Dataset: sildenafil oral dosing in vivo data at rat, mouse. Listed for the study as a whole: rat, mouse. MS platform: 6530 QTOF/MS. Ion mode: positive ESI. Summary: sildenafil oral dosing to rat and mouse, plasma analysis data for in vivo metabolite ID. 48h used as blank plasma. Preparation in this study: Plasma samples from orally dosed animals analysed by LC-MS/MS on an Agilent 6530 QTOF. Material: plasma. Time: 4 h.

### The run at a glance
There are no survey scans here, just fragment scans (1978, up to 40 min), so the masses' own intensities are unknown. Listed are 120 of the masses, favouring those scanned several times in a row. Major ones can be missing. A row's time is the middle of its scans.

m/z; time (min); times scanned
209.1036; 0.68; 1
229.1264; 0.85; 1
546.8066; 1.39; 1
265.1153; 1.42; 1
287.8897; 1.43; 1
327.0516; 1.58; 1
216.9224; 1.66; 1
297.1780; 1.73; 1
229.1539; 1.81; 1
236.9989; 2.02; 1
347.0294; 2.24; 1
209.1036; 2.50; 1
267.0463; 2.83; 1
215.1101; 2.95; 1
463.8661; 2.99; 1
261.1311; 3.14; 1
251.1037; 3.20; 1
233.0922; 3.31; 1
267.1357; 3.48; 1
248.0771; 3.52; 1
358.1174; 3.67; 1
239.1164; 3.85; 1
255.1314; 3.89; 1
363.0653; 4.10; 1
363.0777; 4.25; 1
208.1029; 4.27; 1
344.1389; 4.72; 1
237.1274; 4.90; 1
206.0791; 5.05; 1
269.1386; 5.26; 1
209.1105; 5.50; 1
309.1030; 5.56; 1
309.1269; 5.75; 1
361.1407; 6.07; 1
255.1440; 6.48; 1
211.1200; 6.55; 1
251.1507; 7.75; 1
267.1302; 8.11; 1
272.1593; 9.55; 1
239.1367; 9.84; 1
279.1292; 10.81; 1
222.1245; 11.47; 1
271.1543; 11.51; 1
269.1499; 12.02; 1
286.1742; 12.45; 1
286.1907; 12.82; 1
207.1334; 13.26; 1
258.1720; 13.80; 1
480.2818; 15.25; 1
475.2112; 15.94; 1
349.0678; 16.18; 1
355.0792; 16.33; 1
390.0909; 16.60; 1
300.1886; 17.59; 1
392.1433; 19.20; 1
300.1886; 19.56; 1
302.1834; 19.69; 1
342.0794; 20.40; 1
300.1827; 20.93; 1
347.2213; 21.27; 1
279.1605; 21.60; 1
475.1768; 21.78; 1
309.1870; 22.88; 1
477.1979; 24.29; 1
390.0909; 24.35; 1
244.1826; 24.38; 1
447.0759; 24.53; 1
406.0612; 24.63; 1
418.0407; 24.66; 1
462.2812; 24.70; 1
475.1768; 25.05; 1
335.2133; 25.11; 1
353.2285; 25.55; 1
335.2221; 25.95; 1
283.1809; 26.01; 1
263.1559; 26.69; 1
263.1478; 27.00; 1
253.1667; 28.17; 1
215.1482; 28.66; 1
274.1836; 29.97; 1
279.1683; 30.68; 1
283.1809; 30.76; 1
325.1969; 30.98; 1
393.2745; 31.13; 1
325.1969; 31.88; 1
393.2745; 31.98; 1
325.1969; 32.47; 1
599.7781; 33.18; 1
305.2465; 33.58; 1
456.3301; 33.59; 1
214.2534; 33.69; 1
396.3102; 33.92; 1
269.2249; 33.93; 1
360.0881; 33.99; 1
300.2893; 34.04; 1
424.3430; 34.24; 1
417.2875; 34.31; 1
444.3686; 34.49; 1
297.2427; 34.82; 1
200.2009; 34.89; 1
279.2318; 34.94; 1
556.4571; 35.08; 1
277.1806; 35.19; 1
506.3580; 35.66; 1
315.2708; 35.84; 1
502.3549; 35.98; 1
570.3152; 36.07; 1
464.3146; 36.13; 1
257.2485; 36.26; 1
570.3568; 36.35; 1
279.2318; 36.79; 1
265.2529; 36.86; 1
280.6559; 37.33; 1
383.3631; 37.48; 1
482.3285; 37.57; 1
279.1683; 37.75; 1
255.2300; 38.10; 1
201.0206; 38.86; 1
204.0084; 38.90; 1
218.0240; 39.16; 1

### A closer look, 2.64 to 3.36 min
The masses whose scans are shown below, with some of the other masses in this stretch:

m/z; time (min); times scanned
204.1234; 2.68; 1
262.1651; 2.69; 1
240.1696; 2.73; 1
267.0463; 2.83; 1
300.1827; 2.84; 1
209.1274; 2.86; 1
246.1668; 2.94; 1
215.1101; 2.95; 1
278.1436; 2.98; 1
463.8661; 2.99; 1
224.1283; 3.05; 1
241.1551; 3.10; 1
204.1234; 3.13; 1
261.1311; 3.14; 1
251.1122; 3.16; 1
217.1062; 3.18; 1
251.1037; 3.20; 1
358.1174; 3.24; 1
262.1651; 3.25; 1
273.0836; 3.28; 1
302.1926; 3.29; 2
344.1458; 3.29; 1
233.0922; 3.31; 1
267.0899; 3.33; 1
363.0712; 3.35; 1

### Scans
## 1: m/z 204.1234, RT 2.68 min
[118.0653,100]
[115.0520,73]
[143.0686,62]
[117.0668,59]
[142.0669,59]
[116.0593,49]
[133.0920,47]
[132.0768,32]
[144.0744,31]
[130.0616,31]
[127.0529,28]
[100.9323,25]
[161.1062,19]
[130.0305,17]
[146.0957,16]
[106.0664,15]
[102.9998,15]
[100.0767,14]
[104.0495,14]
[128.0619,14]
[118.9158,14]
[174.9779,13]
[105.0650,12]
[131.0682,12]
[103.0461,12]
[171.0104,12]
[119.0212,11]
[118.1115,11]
Best ion formula, uncertain: C9H18NO4+. Much of the strong signal is not assigned to this ion.

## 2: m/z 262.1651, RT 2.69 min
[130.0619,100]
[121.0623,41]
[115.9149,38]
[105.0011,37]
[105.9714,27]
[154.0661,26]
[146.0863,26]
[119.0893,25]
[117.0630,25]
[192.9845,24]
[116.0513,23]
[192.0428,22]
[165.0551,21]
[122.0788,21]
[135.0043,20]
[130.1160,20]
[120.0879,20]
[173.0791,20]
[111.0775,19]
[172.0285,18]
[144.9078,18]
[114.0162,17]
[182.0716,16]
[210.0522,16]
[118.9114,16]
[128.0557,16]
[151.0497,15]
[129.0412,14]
Best ion formula, uncertain: C12H24NO5+. Much of the strong signal is not assigned to this ion.

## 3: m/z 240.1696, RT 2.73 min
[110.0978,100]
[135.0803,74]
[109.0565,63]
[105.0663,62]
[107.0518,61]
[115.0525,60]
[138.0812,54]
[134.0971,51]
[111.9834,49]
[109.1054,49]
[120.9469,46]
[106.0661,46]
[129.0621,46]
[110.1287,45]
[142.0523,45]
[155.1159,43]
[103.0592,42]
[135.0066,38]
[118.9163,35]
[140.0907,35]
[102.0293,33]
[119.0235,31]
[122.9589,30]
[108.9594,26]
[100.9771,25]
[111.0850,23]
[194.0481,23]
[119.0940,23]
Low-mass fragments fit 135.0803 C9H11O+, 105.0663 C3H9N2O2+.

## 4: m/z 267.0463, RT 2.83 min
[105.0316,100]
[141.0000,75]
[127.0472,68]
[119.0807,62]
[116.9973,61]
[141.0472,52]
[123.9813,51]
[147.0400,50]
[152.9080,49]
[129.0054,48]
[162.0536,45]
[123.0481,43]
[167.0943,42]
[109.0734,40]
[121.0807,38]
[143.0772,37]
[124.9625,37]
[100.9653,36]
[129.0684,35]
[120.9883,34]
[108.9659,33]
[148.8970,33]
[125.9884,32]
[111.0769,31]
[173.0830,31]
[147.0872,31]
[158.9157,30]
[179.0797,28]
Mass differences fit C6H10O4 to 120.9883.

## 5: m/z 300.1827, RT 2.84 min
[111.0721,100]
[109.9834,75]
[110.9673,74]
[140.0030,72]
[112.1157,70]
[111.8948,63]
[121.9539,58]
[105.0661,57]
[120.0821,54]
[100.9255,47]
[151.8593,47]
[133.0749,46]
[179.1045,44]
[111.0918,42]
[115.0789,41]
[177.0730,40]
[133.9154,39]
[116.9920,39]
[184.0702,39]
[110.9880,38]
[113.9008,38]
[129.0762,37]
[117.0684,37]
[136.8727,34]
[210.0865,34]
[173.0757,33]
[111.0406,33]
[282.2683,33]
Low-mass fragments fit 111.0918 C6H11N2+.

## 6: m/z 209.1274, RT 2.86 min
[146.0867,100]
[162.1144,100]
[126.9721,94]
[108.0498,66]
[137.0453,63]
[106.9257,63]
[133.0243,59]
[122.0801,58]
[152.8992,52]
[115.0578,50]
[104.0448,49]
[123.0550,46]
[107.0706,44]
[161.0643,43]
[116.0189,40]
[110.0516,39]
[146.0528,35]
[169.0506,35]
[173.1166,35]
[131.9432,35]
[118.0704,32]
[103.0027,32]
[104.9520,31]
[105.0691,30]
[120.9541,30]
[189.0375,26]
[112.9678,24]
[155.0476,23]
Low-mass fragments fit 123.0550 C6H7N2O+.

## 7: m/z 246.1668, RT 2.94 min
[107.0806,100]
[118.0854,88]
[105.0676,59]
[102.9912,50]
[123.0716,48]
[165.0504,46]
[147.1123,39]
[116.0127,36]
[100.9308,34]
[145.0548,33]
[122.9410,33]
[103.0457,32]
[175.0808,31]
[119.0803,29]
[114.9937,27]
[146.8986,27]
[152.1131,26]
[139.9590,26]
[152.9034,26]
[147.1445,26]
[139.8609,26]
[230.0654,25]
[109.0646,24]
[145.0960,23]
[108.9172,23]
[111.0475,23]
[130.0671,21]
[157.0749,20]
Unassigned.

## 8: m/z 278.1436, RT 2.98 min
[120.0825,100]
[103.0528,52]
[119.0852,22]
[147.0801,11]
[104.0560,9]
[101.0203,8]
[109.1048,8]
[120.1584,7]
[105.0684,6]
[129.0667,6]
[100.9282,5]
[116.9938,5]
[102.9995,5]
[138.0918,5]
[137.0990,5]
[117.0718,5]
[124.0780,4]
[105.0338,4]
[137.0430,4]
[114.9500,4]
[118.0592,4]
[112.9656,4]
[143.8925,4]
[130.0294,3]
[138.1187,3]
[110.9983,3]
No confident match or formula.

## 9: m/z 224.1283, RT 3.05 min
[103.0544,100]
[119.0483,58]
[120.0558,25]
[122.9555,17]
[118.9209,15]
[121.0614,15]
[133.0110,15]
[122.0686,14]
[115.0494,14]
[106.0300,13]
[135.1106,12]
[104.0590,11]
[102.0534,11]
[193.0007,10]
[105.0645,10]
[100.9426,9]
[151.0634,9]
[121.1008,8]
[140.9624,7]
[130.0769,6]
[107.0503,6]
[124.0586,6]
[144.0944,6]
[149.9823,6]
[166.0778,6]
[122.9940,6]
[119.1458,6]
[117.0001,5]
Best ion formula, uncertain: C12H18NO3+.

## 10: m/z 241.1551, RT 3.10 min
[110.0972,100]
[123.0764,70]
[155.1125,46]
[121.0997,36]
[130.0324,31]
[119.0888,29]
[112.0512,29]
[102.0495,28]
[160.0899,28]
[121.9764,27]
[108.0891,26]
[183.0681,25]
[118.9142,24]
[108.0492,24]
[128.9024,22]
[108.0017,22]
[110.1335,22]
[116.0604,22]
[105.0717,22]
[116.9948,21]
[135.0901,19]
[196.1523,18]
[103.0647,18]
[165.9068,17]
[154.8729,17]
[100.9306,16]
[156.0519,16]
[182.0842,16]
Best ion formula, uncertain: C12H21N2O3+. A better scan would help confirm this. Much of the strong signal is not assigned to this ion.

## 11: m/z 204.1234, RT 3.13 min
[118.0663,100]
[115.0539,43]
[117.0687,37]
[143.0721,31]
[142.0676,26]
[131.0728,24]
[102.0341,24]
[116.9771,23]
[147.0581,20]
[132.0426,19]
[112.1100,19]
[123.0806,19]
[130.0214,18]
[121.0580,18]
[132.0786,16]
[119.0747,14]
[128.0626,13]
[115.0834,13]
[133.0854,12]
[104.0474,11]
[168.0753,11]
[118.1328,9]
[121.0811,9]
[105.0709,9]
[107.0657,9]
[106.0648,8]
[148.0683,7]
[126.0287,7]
Unknown.

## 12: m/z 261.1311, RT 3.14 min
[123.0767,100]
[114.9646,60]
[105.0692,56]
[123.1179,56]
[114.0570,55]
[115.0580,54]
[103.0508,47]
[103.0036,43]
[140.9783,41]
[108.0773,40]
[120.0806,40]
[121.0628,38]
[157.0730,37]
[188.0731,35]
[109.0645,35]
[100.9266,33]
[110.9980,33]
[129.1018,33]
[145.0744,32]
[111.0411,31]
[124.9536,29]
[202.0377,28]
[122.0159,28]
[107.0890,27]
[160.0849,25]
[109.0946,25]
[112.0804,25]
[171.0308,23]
Low-mass fragments fit 120.0806 C8H10N+, 109.0645 C7H9O+. Often a marker: 120.0806 (phenylalanine immonium); isomers are possible.

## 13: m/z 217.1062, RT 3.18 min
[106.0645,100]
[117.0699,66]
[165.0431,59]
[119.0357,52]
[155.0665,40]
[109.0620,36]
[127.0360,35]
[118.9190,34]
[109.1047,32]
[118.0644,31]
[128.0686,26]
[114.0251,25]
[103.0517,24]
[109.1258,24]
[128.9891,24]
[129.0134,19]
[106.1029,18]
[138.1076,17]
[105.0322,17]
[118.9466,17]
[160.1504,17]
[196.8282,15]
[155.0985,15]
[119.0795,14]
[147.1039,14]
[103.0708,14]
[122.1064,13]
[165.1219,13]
Low-mass fragments fit 117.0699 C9H9+.

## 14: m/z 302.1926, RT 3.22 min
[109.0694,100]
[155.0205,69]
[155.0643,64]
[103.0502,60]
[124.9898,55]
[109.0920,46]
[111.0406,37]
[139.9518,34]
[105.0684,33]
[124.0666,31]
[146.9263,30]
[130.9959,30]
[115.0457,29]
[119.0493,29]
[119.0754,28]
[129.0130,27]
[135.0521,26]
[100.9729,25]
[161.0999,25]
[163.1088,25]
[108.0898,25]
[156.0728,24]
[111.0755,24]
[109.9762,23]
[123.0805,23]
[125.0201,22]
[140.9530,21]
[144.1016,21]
Not annotated.

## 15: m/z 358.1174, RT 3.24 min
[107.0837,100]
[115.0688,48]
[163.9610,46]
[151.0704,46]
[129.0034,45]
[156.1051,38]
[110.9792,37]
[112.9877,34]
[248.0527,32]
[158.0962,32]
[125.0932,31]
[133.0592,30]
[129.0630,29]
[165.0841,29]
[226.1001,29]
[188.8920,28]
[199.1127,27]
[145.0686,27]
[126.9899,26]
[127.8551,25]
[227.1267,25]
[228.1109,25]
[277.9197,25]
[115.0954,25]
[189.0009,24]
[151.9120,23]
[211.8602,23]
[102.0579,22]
Low-mass fragments fit 158.0962 C11H12N+.

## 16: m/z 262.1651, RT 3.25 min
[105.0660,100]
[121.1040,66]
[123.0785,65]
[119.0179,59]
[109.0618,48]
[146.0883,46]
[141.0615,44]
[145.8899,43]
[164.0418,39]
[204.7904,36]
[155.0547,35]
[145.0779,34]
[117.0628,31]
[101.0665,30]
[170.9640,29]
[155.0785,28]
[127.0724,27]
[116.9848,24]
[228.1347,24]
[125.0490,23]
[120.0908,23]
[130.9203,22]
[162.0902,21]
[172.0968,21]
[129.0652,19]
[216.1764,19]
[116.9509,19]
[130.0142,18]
Low-mass fragments fit 172.0968 C8H14NO3+.

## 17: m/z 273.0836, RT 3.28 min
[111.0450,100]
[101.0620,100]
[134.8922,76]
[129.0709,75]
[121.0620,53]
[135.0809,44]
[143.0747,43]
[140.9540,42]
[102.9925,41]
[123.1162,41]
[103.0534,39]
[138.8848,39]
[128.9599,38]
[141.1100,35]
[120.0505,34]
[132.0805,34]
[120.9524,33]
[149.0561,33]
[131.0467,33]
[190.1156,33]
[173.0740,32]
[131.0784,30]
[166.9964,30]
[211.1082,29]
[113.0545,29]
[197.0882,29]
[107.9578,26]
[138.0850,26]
Low-mass fragments fit 135.0809 C9H11O+, 132.0805 C9H10N+.

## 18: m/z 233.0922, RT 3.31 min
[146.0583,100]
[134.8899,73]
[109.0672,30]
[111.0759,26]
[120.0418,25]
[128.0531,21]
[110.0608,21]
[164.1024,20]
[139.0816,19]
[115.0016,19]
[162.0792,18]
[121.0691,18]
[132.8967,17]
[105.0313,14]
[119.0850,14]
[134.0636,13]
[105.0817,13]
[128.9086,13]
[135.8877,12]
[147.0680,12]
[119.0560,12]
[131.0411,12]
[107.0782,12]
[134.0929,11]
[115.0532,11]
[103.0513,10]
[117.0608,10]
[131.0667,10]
Best ion formula, uncertain: C12H13N2O3+. A better scan would help confirm this. Much of the strong signal is not assigned to this ion.

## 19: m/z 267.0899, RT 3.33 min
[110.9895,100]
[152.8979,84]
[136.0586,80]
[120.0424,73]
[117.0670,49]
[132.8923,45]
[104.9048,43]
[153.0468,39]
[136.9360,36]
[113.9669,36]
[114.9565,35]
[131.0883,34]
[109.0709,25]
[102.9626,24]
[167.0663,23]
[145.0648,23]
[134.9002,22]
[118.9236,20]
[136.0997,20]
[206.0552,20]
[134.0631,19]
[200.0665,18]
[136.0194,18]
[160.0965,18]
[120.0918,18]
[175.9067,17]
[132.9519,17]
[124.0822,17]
Not annotated.

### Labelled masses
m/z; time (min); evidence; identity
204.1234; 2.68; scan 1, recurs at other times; tentatively C9H18NO4+ (the spectrum may be mixed) (perhaps background, or a peak's tail)
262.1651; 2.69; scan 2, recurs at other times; tentatively C12H24NO5+ (the spectrum may be mixed) (perhaps background, or a peak's tail)
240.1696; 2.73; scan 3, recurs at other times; unknown (perhaps background, or a peak's tail)
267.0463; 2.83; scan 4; unknown
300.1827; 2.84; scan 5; unknown
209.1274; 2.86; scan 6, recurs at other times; unknown (perhaps background, or a peak's tail)
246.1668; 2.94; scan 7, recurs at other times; unknown (perhaps background, or a peak's tail)
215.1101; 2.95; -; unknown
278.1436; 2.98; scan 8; unknown
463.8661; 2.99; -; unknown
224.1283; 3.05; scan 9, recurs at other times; tentatively C12H18NO3+ (perhaps background, or a peak's tail)
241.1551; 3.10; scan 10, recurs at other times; tentatively C12H21N2O3+ (the spectrum may be mixed) (perhaps background, or a peak's tail)
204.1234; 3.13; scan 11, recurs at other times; unknown (perhaps background, or a peak's tail)
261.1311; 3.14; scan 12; unknown
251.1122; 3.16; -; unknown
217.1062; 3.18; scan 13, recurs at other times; unknown (perhaps background, or a peak's tail)
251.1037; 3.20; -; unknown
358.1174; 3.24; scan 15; unknown
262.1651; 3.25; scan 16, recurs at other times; unknown (perhaps background, or a peak's tail)
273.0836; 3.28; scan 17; unknown
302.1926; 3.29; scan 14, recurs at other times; unknown (perhaps background, or a peak's tail)
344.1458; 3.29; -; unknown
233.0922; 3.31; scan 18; tentatively C12H13N2O3+ (the spectrum may be mixed)
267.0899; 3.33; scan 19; unknown
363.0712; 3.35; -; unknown